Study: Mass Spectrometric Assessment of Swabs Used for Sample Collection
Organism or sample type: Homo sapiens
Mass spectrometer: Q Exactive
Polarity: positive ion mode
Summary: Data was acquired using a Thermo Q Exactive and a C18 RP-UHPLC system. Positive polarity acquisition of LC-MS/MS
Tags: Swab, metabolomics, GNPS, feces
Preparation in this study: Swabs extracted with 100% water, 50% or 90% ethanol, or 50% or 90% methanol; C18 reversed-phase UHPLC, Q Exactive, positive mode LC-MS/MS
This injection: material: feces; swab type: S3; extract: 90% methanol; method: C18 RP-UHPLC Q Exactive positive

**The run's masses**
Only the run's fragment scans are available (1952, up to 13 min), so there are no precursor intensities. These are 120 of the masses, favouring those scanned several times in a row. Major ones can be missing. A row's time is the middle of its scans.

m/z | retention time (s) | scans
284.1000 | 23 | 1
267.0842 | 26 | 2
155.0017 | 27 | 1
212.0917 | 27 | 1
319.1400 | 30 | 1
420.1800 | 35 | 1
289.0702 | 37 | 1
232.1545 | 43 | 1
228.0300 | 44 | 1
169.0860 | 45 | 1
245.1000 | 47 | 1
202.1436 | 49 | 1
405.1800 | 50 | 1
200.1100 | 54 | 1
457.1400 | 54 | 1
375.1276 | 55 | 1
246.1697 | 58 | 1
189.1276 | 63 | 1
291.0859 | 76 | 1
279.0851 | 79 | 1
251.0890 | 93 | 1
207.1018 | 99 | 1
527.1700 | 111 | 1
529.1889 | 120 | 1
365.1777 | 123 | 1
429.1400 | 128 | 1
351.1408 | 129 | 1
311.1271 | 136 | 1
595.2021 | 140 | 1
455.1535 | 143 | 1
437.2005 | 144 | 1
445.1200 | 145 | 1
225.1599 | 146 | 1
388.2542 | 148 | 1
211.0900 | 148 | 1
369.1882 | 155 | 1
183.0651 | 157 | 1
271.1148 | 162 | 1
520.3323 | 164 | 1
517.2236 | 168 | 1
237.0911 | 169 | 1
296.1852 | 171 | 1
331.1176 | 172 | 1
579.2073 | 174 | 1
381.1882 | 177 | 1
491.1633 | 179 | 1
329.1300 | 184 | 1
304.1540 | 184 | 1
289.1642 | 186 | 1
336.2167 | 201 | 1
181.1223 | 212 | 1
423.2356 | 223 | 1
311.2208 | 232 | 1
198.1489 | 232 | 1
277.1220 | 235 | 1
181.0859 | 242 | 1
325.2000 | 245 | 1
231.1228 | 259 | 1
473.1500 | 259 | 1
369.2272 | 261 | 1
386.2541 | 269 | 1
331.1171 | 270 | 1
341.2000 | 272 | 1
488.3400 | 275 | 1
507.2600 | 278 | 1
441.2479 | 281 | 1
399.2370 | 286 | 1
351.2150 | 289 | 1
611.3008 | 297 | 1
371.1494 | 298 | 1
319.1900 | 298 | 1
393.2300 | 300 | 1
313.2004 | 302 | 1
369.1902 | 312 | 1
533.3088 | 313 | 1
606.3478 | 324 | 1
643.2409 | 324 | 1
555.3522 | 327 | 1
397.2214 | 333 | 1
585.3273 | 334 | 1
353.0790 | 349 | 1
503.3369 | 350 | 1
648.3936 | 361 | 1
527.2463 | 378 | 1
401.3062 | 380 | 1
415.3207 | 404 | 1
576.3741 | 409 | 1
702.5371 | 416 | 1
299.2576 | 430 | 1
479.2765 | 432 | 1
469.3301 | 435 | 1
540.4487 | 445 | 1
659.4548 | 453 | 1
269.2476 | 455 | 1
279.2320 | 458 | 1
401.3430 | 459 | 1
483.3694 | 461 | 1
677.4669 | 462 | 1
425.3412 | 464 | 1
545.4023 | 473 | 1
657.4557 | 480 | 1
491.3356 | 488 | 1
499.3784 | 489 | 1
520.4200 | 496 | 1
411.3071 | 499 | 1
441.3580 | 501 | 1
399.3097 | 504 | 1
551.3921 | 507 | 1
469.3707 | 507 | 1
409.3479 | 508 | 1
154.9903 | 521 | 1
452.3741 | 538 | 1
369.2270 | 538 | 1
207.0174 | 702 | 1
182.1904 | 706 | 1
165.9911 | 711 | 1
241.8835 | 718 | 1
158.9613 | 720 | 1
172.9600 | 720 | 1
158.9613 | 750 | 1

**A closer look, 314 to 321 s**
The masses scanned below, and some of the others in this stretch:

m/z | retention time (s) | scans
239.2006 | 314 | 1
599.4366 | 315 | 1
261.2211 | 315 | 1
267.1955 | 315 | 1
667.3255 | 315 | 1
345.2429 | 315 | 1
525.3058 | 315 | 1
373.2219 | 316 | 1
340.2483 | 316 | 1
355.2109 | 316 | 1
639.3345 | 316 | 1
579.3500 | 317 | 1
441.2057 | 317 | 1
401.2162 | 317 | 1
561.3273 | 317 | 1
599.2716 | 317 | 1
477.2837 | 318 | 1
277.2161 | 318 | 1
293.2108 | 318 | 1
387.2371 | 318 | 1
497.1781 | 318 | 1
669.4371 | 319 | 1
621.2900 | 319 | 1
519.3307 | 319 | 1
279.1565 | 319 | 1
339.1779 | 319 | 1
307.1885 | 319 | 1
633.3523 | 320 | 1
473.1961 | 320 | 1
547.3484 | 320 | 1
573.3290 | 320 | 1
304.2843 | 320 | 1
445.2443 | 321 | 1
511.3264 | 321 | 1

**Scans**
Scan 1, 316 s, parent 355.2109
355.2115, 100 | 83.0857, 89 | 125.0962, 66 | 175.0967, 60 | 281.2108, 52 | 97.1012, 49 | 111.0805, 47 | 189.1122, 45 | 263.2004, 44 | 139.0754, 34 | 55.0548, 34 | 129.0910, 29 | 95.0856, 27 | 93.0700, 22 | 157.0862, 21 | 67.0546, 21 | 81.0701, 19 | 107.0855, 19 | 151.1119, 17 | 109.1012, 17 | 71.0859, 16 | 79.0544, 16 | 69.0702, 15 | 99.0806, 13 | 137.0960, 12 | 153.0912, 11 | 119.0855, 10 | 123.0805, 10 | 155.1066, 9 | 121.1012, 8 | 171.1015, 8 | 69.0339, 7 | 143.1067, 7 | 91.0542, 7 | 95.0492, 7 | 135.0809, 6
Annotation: Ion formula probably C19H31O6+.
Assigned peaks: 355.2115 = C19H31O6+ precursor; 281.2108 = C17H29O3+ loss of C2H2O3; 263.2004 = C17H27O2+ loss of C2H4O4; 189.1122 = C9H17O4+ loss of C10H14O2; 175.0967 = C8H15O4+ loss of C11H16O2; 171.1015 = C9H15O3+ loss of C10H16O3; 157.0862 = C8H13O3+ loss of C11H18O3; 155.1066 = C9H15O2+; 153.0912 = C9H13O2+; 151.1119 = C10H15O+; 143.1067 = C8H15O2+; 139.0754 = C8H11O2+; 137.0960 = C9H13O+; 135.0809 = C9H11O+; 129.0910 = C7H13O2+; 123.0805 = C8H11O+; 119.0855 = C9H11+; 111.0805 = C7H11O+; 109.1012 = C8H13+; 107.0855 = C8H11+; 99.0806 = C6H11O+; 97.1012 = C7H13+; 95.0856 = C7H11+; 95.0492 = C6H7O+; 93.0700 = C7H9+; 91.0542 = C7H7+; 83.0857 = C6H11+; 81.0701 = C6H9+; 79.0544 = C6H7+; 71.0859 = C5H11+; 69.0702 = C5H9+; 69.0339 = C4H5O+; 67.0546 = C5H7+; 55.0548 = C4H7+

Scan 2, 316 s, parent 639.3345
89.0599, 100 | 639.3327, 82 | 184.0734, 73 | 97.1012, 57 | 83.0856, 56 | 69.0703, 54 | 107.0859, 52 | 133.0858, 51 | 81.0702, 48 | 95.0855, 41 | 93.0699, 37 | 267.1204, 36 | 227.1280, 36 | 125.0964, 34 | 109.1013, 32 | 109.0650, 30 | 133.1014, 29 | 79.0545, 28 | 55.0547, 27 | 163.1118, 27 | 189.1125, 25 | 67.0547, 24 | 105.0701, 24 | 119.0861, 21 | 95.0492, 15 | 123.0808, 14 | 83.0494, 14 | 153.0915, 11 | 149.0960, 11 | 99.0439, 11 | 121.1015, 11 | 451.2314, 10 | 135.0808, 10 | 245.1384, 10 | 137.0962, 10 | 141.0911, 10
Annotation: Low-mass fragments fit 163.1118 C11H15O+, 153.0915 C9H13O2+, 149.0960 C10H13O+, 141.0911 C8H13O2+, 137.0962 C9H13O+, 135.0808 C9H11O+, 123.0808 C8H11O+, 119.0861 C9H11+, 109.1013 C8H13+, 109.0650 C7H9O+, 107.0859 C8H11+, 105.0701 C8H9+, 99.0439 C5H7O2+, 97.1012 C7H13+, 95.0855 C7H11+, 95.0492 C6H7O+, 93.0699 C7H9+, 89.0599 C4H9O2+, 83.0856 C6H11+, 83.0494 C5H7O+, 81.0702 C6H9+, 79.0545 C6H7+, 69.0703 C5H9+, 67.0547 C5H7+, 55.0547 C4H7+. Formula candidates: C31H52NaO12+ 0.27. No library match.

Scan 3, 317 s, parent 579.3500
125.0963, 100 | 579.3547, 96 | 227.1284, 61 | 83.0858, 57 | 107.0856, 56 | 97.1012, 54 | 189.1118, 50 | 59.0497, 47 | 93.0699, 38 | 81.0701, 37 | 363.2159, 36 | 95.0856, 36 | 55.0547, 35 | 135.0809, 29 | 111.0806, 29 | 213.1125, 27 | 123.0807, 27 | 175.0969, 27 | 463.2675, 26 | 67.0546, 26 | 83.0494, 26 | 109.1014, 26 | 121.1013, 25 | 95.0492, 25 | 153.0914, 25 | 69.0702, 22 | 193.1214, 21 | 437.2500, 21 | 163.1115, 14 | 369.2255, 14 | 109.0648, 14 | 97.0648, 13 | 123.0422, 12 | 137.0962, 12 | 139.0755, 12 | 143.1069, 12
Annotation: Low-mass fragments fit 153.0914 C9H13O2+, 143.1069 C8H15O2+, 137.0962 C9H13O+, 135.0809 C9H11O+, 123.0807 C8H11O+, 111.0806 C7H11O+, 109.1014 C8H13+, 109.0648 C7H9O+, 107.0856 C8H11+, 97.1012 C7H13+, 97.0648 C6H9O+, 95.0856 C7H11+, 95.0492 C6H7O+, 93.0699 C7H9+, 83.0858 C6H11+, 83.0494 C5H7O+, 81.0701 C6H9+, 69.0702 C5H9+, 67.0546 C5H7+, 59.0497 C3H7O+, 55.0547 C4H7+. Formula candidates: C30H52NaO9+ 0.12; C32H51O9+ 0.11. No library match.

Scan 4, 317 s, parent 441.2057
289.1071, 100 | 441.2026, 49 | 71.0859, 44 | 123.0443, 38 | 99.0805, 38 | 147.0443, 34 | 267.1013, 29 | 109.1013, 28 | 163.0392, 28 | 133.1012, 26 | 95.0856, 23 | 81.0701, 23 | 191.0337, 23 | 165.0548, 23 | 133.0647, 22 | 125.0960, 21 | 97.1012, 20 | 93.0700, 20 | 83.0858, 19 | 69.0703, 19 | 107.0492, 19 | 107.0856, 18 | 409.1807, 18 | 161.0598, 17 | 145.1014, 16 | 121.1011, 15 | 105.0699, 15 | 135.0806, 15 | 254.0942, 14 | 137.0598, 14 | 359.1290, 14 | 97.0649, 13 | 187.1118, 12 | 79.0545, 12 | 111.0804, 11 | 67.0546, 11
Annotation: Neutral losses: CH4O to 409.1807. Low-mass fragments fit 145.1014 C11H13+, 135.0806 C9H11O+, 123.0443 C7H7O2+, 111.0804 C7H11O+, 109.1013 C8H13+, 107.0856 C8H11+, 107.0492 C7H7O+, 105.0699 C8H9+, 99.0805 C6H11O+, 97.1012 C7H13+, 97.0649 C6H9O+, 95.0856 C7H11+, 93.0700 C7H9+, 83.0858 C6H11+, 81.0701 C6H9+, 79.0545 C6H7+, 71.0859 C5H11+, 69.0703 C5H9+, 67.0546 C5H7+. Formula candidates: C21H33N2O6S+ 0.17. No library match.

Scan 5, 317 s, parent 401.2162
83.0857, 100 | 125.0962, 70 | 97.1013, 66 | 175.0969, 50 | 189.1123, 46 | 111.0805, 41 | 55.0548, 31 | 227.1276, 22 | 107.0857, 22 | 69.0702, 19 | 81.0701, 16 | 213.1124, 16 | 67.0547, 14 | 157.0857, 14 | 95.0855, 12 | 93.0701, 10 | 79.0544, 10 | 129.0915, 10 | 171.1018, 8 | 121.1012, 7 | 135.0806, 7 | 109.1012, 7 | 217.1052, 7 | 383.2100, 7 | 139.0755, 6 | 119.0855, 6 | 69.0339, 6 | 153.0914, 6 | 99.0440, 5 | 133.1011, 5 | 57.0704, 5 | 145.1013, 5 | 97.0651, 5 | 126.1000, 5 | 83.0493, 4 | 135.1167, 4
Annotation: Ion formula probably C20H33O8+.
Assigned peaks: 227.1276 = C12H19O4+ loss of C8H14O4; 213.1124 = C11H17O4+ loss of C9H16O4; 189.1123 = C9H17O4+; 175.0969 = C8H15O4+; 171.1018 = C9H15O3+; 157.0857 = C8H13O3+; 153.0914 = C9H13O2+; 145.1013 = C11H13+; 139.0755 = C8H11O2+; 135.1167 = C10H15+; 135.0806 = C9H11O+; 129.0915 = C7H13O2+; 119.0855 = C9H11+; 111.0805 = C7H11O+; 109.1012 = C8H13+; 107.0857 = C8H11+; 99.0440 = C5H7O2+; 97.1013 = C7H13+; 97.0651 = C6H9O+; 95.0855 = C7H11+; 93.0701 = C7H9+; 83.0857 = C6H11+; 83.0493 = C5H7O+; 81.0701 = C6H9+; 79.0544 = C6H7+; 69.0702 = C5H9+; 69.0339 = C4H5O+; 67.0547 = C5H7+; 57.0704 = C4H9+; 55.0548 = C4H7+

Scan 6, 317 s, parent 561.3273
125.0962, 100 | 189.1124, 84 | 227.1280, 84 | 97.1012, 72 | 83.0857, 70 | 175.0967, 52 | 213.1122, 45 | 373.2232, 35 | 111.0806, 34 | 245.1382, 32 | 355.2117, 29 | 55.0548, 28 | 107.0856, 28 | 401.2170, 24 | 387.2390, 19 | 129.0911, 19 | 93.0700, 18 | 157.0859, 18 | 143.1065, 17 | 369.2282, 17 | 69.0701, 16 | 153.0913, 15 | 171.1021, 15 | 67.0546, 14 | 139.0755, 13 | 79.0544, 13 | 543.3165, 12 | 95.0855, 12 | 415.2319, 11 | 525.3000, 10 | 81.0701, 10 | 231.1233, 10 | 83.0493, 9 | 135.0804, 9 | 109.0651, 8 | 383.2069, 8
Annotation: Ion formula probably C28H49O11+.
Assigned peaks: 543.3165 = C28H47O10+ loss of H2O; 415.2319 = C21H35O8+ loss of C7H14O3; 401.2170 = C20H33O8+ loss of C8H16O3; 387.2390 = C20H35O7+ loss of C8H14O4; 383.2069 = C20H31O7+ loss of C8H18O4; 373.2232 = C19H33O7+ loss of C9H16O4; 369.2282 = C20H33O6+ loss of C8H16O5; 355.2117 = C19H31O6+; 245.1382 = C12H21O5+; 231.1233 = C11H19O5+; 227.1280 = C12H19O4+; 213.1122 = C11H17O4+; 189.1124 = C9H17O4+; 175.0967 = C8H15O4+; 171.1021 = C9H15O3+; 157.0859 = C8H13O3+; 153.0913 = C9H13O2+; 143.1065 = C8H15O2+; 139.0755 = C8H11O2+; 135.0804 = C9H11O+; 129.0911 = C7H13O2+; 111.0806 = C7H11O+; 109.0651 = C7H9O+; 107.0856 = C8H11+; 97.1012 = C7H13+; 95.0855 = C7H11+; 93.0700 = C7H9+; 83.0857 = C6H11+; 83.0493 = C5H7O+; 81.0701 = C6H9+; 79.0544 = C6H7+; 69.0701 = C5H9+; 67.0546 = C5H7+; 55.0548 = C4H7+

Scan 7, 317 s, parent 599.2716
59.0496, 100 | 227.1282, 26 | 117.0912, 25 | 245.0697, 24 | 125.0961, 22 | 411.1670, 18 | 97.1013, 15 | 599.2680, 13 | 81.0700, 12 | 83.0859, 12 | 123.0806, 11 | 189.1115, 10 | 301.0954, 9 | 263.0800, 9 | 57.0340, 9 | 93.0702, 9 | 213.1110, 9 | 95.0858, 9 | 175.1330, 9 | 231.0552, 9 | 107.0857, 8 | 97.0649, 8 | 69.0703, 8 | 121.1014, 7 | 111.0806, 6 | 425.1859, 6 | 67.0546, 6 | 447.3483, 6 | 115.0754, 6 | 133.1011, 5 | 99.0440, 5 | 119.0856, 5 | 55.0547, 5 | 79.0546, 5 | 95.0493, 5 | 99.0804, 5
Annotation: Low-mass fragments fit 123.0806 C8H11O+, 119.0856 C9H11+, 117.0912 C6H13O2+, 115.0754 C6H11O2+, 111.0806 C7H11O+, 107.0857 C8H11+, 99.0440 C5H7O2+, 97.1013 C7H13+, 97.0649 C6H9O+, 95.0858 C7H11+, 93.0702 C7H9+, 83.0859 C6H11+, 81.0700 C6H9+, 69.0703 C5H9+, 67.0546 C5H7+, 59.0496 C3H7O+, 57.0340 C3H5O+, 55.0547 C4H7+. Formula: undetermined. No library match.

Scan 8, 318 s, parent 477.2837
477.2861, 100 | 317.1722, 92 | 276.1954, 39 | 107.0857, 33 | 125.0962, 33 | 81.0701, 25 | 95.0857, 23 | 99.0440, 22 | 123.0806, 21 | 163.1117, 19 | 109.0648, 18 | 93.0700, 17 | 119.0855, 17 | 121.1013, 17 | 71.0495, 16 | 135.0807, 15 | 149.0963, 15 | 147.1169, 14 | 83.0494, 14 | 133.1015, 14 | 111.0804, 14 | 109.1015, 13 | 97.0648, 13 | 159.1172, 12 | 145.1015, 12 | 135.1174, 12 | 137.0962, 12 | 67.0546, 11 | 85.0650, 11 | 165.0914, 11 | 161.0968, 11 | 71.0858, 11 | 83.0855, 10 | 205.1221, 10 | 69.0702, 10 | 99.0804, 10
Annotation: Low-mass fragments fit 163.1117 C11H15O+, 159.1172 C12H15+, 149.0963 C10H13O+, 147.1169 C11H15+, 145.1015 C11H13+, 137.0962 C9H13O+, 135.1174 C10H15+, 135.0807 C9H11O+, 123.0806 C8H11O+, 119.0855 C9H11+, 111.0804 C7H11O+, 109.1015 C8H13+, 109.0648 C7H9O+, 107.0857 C8H11+, 99.0804 C6H11O+, 99.0440 C5H7O2+, 97.0648 C6H9O+, 95.0857 C7H11+, 93.0700 C7H9+, 85.0650 C5H9O+, 83.0855 C6H11+, 83.0494 C5H7O+, 81.0701 C6H9+, 71.0858 C5H11+, 71.0495 C4H7O+, 69.0702 C5H9+, 67.0546 C5H7+. Formula: undetermined. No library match.

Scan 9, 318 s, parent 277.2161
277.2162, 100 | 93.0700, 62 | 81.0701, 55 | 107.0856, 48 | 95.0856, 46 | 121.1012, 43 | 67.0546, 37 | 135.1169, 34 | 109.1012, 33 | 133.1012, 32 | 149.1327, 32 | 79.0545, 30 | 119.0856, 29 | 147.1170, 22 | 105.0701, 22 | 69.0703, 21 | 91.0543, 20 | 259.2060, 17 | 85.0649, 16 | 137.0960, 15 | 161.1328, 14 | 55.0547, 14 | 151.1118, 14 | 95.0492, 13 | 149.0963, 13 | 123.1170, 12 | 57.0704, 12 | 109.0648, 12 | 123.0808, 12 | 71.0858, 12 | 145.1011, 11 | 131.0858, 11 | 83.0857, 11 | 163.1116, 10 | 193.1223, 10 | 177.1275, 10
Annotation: Ion formula C18H29O2+; adduct and structure open.
Assigned peaks: 277.2162 = C18H29O2+ precursor; 259.2060 = C18H27O+ loss of H2O; 193.1223 = C12H17O2+ loss of C6H12; 177.1275 = C12H17O+ loss of C6H12O; 163.1116 = C11H15O+ loss of C7H14O; 161.1328 = C12H17+ loss of C6H12O2; 151.1118 = C10H15O+ loss of C8H14O; 149.1327 = C11H17+ loss of C7H12O2; 149.0963 = C10H13O+ loss of C8H16O; 147.1170 = C11H15+ loss of C7H14O2; 145.1011 = C11H13+ loss of C7H16O2; 137.0960 = C9H13O+ loss of C9H16O; 135.1169 = C10H15+ loss of C8H14O2; 131.0858 = C10H11+ loss of C8H18O2; 123.1170 = C9H15+ loss of C9H14O2; 123.0808 = C8H11O+ loss of C10H18O; 119.0856 = C9H11+ loss of C9H18O2; 109.1012 = C8H13+ loss of C10H16O2; 109.0648 = C7H9O+ loss of C11H20O; 107.0856 = C8H11+ loss of C10H18O2; 105.0701 = C8H9+ loss of C10H20O2; 95.0856 = C7H11+ loss of C11H18O2; 95.0492 = C6H7O+ loss of C12H22O; 93.0700 = C7H9+ loss of C11H20O2; 91.0543 = C7H7+ loss of C11H22O2; 85.0649 = C5H9O+ loss of C13H20O; 83.0857 = C6H11+ loss of C12H18O2; 81.0701 = C6H9+ loss of C12H20O2; 79.0545 = C6H7+ loss of C12H22O2; 71.0858 = C5H11+; 69.0703 = C5H9+; 67.0546 = C5H7+; 57.0704 = C4H9+; 55.0547 = C4H7+

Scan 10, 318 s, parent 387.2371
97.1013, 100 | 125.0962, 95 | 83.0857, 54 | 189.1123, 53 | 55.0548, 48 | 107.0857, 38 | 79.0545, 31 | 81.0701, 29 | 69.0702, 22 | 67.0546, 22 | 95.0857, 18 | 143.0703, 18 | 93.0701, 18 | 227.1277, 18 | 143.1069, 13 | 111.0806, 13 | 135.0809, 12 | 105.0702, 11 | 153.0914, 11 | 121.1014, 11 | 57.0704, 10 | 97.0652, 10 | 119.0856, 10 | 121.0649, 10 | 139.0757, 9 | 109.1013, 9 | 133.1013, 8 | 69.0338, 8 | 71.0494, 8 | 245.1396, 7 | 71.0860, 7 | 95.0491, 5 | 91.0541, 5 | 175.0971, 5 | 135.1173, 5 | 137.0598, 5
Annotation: Ion formula C20H35O7+; adduct and structure open.
Assigned peaks: 245.1396 = C12H21O5+ loss of C8H14O2; 227.1277 = C12H19O4+ loss of C8H16O3; 189.1123 = C9H17O4+ loss of C11H18O3; 175.0971 = C8H15O4+; 153.0914 = C9H13O2+; 143.1069 = C8H15O2+; 143.0703 = C7H11O3+; 139.0757 = C8H11O2+; 137.0598 = C8H9O2+; 135.1173 = C10H15+; 135.0809 = C9H11O+; 121.0649 = C8H9O+; 119.0856 = C9H11+; 111.0806 = C7H11O+; 109.1013 = C8H13+; 107.0857 = C8H11+; 105.0702 = C8H9+; 97.1013 = C7H13+; 97.0652 = C6H9O+; 95.0857 = C7H11+; 95.0491 = C6H7O+; 93.0701 = C7H9+; 91.0541 = C7H7+; 83.0857 = C6H11+; 81.0701 = C6H9+; 79.0545 = C6H7+; 71.0860 = C5H11+; 71.0494 = C4H7O+; 69.0702 = C5H9+; 69.0338 = C4H5O+; 67.0546 = C5H7+; 57.0704 = C4H9+; 55.0548 = C4H7+

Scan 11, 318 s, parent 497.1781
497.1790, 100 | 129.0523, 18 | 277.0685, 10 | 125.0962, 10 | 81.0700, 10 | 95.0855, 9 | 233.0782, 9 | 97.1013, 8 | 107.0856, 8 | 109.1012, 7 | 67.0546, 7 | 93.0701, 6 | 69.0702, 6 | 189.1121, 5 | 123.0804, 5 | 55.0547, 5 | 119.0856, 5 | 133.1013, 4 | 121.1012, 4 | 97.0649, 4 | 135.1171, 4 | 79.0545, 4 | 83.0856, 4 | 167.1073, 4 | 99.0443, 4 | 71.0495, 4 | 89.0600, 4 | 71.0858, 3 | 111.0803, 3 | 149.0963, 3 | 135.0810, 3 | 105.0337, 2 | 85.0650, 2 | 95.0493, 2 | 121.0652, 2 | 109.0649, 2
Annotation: Likely formula C25H30O9 ([M+Na]+, ion C25H30NaO9+). A better scan would help confirm this.
Assigned peaks: 497.1790 = C25H30NaO9+ precursor; 277.0685 = C12H14NaO6+; 233.0782 = C11H14NaO4+; 189.1121 = C9H17O4+; 167.1073 = C10H15O2+; 149.0963 = C10H13O+; 135.1171 = C10H15+; 135.0810 = C9H11O+; 129.0523 = C4H10NaO3+; 123.0804 = C8H11O+; 121.0652 = C8H9O+; 119.0856 = C9H11+; 111.0803 = C7H11O+; 109.1012 = C8H13+; 109.0649 = C7H9O+; 107.0856 = C8H11+; 105.0337 = C7H5O+; 99.0443 = C5H7O2+; 97.1013 = C7H13+; 97.0649 = C6H9O+; 95.0855 = C7H11+; 95.0493 = C6H7O+; 93.0701 = C7H9+; 89.0600 = C4H9O2+; 85.0650 = C5H9O+; 83.0856 = C6H11+; 81.0700 = C6H9+; 79.0545 = C6H7+; 71.0858 = C5H11+; 71.0495 = C4H7O+; 69.0702 = C5H9+; 67.0546 = C5H7+; 55.0547 = C4H7+

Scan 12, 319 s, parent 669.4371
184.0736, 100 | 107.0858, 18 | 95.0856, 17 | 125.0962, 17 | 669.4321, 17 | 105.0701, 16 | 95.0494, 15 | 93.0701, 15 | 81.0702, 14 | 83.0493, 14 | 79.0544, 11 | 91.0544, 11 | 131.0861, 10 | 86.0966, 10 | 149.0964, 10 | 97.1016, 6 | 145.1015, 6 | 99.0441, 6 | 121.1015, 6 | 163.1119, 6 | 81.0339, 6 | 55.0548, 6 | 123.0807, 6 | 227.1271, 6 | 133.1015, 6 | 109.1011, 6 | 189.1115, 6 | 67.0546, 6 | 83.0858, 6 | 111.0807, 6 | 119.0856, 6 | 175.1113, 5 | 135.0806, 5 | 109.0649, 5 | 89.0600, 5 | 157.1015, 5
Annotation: Low-mass fragments fit 163.1119 C11H15O+, 149.0964 C10H13O+, 145.1015 C11H13+, 135.0806 C9H11O+, 131.0861 C10H11+, 123.0807 C8H11O+, 119.0856 C9H11+, 111.0807 C7H11O+, 109.1011 C8H13+, 107.0858 C8H11+, 105.0701 C8H9+, 99.0441 C5H7O2+, 97.1016 C7H13+, 95.0856 C7H11+, 95.0494 C6H7O+, 93.0701 C7H9+, 91.0544 C7H7+, 86.0966 C5H12N+, 83.0858 C6H11+, 83.0493 C5H7O+, 81.0702 C6H9+, 81.0339 C5H5O+, 79.0544 C6H7+, 67.0546 C5H7+, 55.0548 C4H7+. Formula: undetermined. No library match.

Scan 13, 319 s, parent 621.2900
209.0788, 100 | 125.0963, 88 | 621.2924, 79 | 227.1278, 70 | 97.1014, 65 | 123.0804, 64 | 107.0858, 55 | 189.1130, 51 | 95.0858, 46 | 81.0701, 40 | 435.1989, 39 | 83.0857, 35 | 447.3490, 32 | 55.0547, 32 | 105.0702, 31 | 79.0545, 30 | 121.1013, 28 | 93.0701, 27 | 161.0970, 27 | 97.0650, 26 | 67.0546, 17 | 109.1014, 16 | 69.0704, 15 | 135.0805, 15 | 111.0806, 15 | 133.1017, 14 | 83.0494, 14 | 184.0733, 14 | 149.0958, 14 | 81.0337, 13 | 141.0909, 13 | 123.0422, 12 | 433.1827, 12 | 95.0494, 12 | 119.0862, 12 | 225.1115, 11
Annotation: Low-mass fragments fit 141.0909 C8H13O2+, 135.0805 C9H11O+, 123.0804 C8H11O+, 119.0862 C9H11+, 111.0806 C7H11O+, 109.1014 C8H13+, 107.0858 C8H11+, 105.0702 C8H9+, 97.1014 C7H13+, 97.0650 C6H9O+, 95.0858 C7H11+, 95.0494 C6H7O+, 93.0701 C7H9+, 83.0857 C6H11+, 83.0494 C5H7O+, 81.0701 C6H9+, 81.0337 C5H5O+, 79.0545 C6H7+, 69.0704 C5H9+, 67.0546 C5H7+, 55.0547 C4H7+. Formula: undetermined. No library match.

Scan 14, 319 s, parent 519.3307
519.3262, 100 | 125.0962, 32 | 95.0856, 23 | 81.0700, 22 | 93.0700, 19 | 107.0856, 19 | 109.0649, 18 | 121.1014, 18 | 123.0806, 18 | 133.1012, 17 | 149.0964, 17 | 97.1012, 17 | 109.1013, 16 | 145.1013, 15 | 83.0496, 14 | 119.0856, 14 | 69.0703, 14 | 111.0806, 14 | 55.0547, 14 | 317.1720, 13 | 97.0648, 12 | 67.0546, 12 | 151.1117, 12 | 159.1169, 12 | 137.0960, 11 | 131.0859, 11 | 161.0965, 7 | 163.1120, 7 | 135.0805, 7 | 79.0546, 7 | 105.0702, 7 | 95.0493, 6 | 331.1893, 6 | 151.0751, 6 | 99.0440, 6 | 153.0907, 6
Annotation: Low-mass fragments fit 163.1120 C11H15O+, 159.1169 C12H15+, 151.1117 C10H15O+, 149.0964 C10H13O+, 145.1013 C11H13+, 137.0960 C9H13O+, 135.0805 C9H11O+, 131.0859 C10H11+, 123.0806 C8H11O+, 119.0856 C9H11+, 111.0806 C7H11O+, 109.1013 C8H13+, 109.0649 C7H9O+, 107.0856 C8H11+, 105.0702 C8H9+, 99.0440 C5H7O2+, 97.1012 C7H13+, 97.0648 C6H9O+, 95.0856 C7H11+, 95.0493 C6H7O+, 93.0700 C7H9+, 83.0496 C5H7O+, 81.0700 C6H9+, 79.0546 C6H7+, 69.0703 C5H9+, 67.0546 C5H7+, 55.0547 C4H7+. Formula: undetermined. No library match.

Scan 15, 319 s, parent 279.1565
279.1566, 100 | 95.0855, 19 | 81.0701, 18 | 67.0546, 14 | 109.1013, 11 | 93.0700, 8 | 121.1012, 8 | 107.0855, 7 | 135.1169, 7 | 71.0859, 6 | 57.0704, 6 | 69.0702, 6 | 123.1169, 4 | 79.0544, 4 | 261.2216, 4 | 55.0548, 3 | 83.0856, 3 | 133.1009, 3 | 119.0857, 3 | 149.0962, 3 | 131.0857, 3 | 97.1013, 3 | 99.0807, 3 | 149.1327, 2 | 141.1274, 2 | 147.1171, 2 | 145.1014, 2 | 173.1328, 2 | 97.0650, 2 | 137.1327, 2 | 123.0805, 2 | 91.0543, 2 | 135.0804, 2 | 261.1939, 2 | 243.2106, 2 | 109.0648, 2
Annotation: Ion formula probably C14H24NaO4+.
Assigned peaks: 279.1566 = C14H24NaO4+ precursor; 173.1328 = C13H17+; 149.1327 = C11H17+ loss of C3H7NaO4; 149.0962 = C10H13O+; 147.1171 = C11H15+; 145.1014 = C11H13+; 141.1274 = C9H17O+ loss of C5H7NaO3; 137.1327 = C10H17+ loss of C4H7NaO4; 135.1169 = C10H15+ loss of C4H9NaO4; 135.0804 = C9H11O+; 131.0857 = C10H11+; 123.1169 = C9H15+ loss of C5H9NaO4; 123.0805 = C8H11O+ loss of C6H13NaO3; 119.0857 = C9H11+; 109.1013 = C8H13+ loss of C6H11NaO4; 109.0648 = C7H9O+ loss of C7H15NaO3; 107.0855 = C8H11+ loss of C6H13NaO4; 99.0807 = C6H11O+ loss of C8H13NaO3; 97.1013 = C7H13+ loss of C7H11NaO4; 97.0650 = C6H9O+ loss of C8H15NaO3; 95.0855 = C7H11+ loss of C7H13NaO4; 93.0700 = C7H9+ loss of C7H15NaO4; 91.0543 = C7H7+; 83.0856 = C6H11+ loss of C8H13NaO4; 81.0701 = C6H9+ loss of C8H15NaO4; 79.0544 = C6H7+; 71.0859 = C5H11+; 69.0702 = C5H9+; 67.0546 = C5H7+; 57.0704 = C4H9+; 55.0548 = C4H7+

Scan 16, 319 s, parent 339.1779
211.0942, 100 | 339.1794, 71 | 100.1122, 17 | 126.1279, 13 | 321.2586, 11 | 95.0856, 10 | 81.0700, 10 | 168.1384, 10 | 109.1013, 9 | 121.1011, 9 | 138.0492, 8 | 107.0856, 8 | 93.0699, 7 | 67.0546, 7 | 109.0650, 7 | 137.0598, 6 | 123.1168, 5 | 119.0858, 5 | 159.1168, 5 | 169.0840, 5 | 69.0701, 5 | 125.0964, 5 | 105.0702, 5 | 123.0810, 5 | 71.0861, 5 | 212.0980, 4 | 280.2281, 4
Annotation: Low-mass fragments fit 168.1384 C10H18NO+, 159.1168 C12H15+, 126.1279 C8H16N+, 123.1168 C9H15+, 119.0858 C9H11+, 109.1013 C8H13+, 109.0650 C7H9O+, 107.0856 C8H11+, 100.1122 C6H14N+, 95.0856 C7H11+, 93.0699 C7H9+, 81.0700 C6H9+, 67.0546 C5H7+. Formula: undetermined. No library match.

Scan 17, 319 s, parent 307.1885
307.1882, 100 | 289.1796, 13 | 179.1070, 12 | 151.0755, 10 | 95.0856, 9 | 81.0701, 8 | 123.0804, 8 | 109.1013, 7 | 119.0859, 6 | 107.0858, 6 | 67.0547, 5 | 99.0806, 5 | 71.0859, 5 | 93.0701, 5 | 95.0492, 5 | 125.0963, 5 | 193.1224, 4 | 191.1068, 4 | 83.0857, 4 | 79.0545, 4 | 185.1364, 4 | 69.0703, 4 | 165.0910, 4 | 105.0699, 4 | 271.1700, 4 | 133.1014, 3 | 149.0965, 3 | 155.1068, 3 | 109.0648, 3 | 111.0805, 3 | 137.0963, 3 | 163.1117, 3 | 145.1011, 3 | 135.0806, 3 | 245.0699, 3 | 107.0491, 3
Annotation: Ion formula probably C16H28NaO4+. This spectrum alone may not be enough to confirm it.
Assigned peaks: 307.1882 = C16H28NaO4+ precursor; 193.1224 = C12H17O2+; 179.1070 = C11H15O2+; 165.0910 = C10H13O2+; 163.1117 = C11H15O+; 155.1068 = C9H15O2+ loss of C7H13NaO2; 151.0755 = C9H11O2+; 149.0965 = C10H13O+; 145.1011 = C11H13+; 137.0963 = C9H13O+ loss of C7H15NaO3; 135.0806 = C9H11O+; 123.0804 = C8H11O+ loss of C8H17NaO3; 119.0859 = C9H11+; 111.0805 = C7H11O+ loss of C9H17NaO3; 109.1013 = C8H13+ loss of C8H15NaO4; 109.0648 = C7H9O+ loss of C9H19NaO3; 107.0858 = C8H11+; 107.0491 = C7H7O+; 105.0699 = C8H9+; 99.0806 = C6H11O+; 95.0856 = C7H11+; 95.0492 = C6H7O+; 93.0701 = C7H9+; 83.0857 = C6H11+; 81.0701 = C6H9+; 79.0545 = C6H7+; 71.0859 = C5H11+; 69.0703 = C5H9+; 67.0547 = C5H7+

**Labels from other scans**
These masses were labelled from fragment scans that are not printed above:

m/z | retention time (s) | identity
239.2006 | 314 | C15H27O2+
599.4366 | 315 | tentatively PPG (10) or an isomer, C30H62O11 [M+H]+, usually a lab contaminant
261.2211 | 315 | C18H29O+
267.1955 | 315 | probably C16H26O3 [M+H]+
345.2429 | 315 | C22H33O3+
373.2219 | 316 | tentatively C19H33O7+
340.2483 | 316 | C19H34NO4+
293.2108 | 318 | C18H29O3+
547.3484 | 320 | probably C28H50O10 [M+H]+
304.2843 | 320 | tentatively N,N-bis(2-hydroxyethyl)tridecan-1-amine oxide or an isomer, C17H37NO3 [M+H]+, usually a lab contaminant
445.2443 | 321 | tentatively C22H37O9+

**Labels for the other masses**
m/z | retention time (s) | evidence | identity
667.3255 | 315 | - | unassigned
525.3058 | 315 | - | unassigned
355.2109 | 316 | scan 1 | tentatively C19H31O6+
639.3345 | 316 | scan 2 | unassigned
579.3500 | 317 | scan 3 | unassigned
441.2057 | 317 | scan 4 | unassigned
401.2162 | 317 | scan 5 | tentatively C20H33O8+
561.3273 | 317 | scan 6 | tentatively C28H49O11+
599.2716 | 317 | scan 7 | unassigned
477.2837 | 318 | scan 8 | unassigned
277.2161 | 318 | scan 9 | C18H29O2+
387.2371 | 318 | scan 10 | C20H35O7+
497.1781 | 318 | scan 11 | probably C25H30O9 [M+Na]+
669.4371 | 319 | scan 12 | unassigned
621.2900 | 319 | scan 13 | unassigned
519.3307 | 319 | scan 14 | unassigned
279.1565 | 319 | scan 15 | tentatively C14H24NaO4+
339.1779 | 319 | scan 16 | unassigned
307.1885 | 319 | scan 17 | tentatively C16H28NaO4+
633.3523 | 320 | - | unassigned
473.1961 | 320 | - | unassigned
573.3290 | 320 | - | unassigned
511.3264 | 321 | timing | probably [M+H-2H2O]+ of the molecule that gives 547.3484 (C28H50O10)

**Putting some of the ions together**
- At 320 s, 2 masses probably come from one molecule, C28H50O10: 547.3484 [M+H]+ and 511.3264 [M+H-2H2O]+.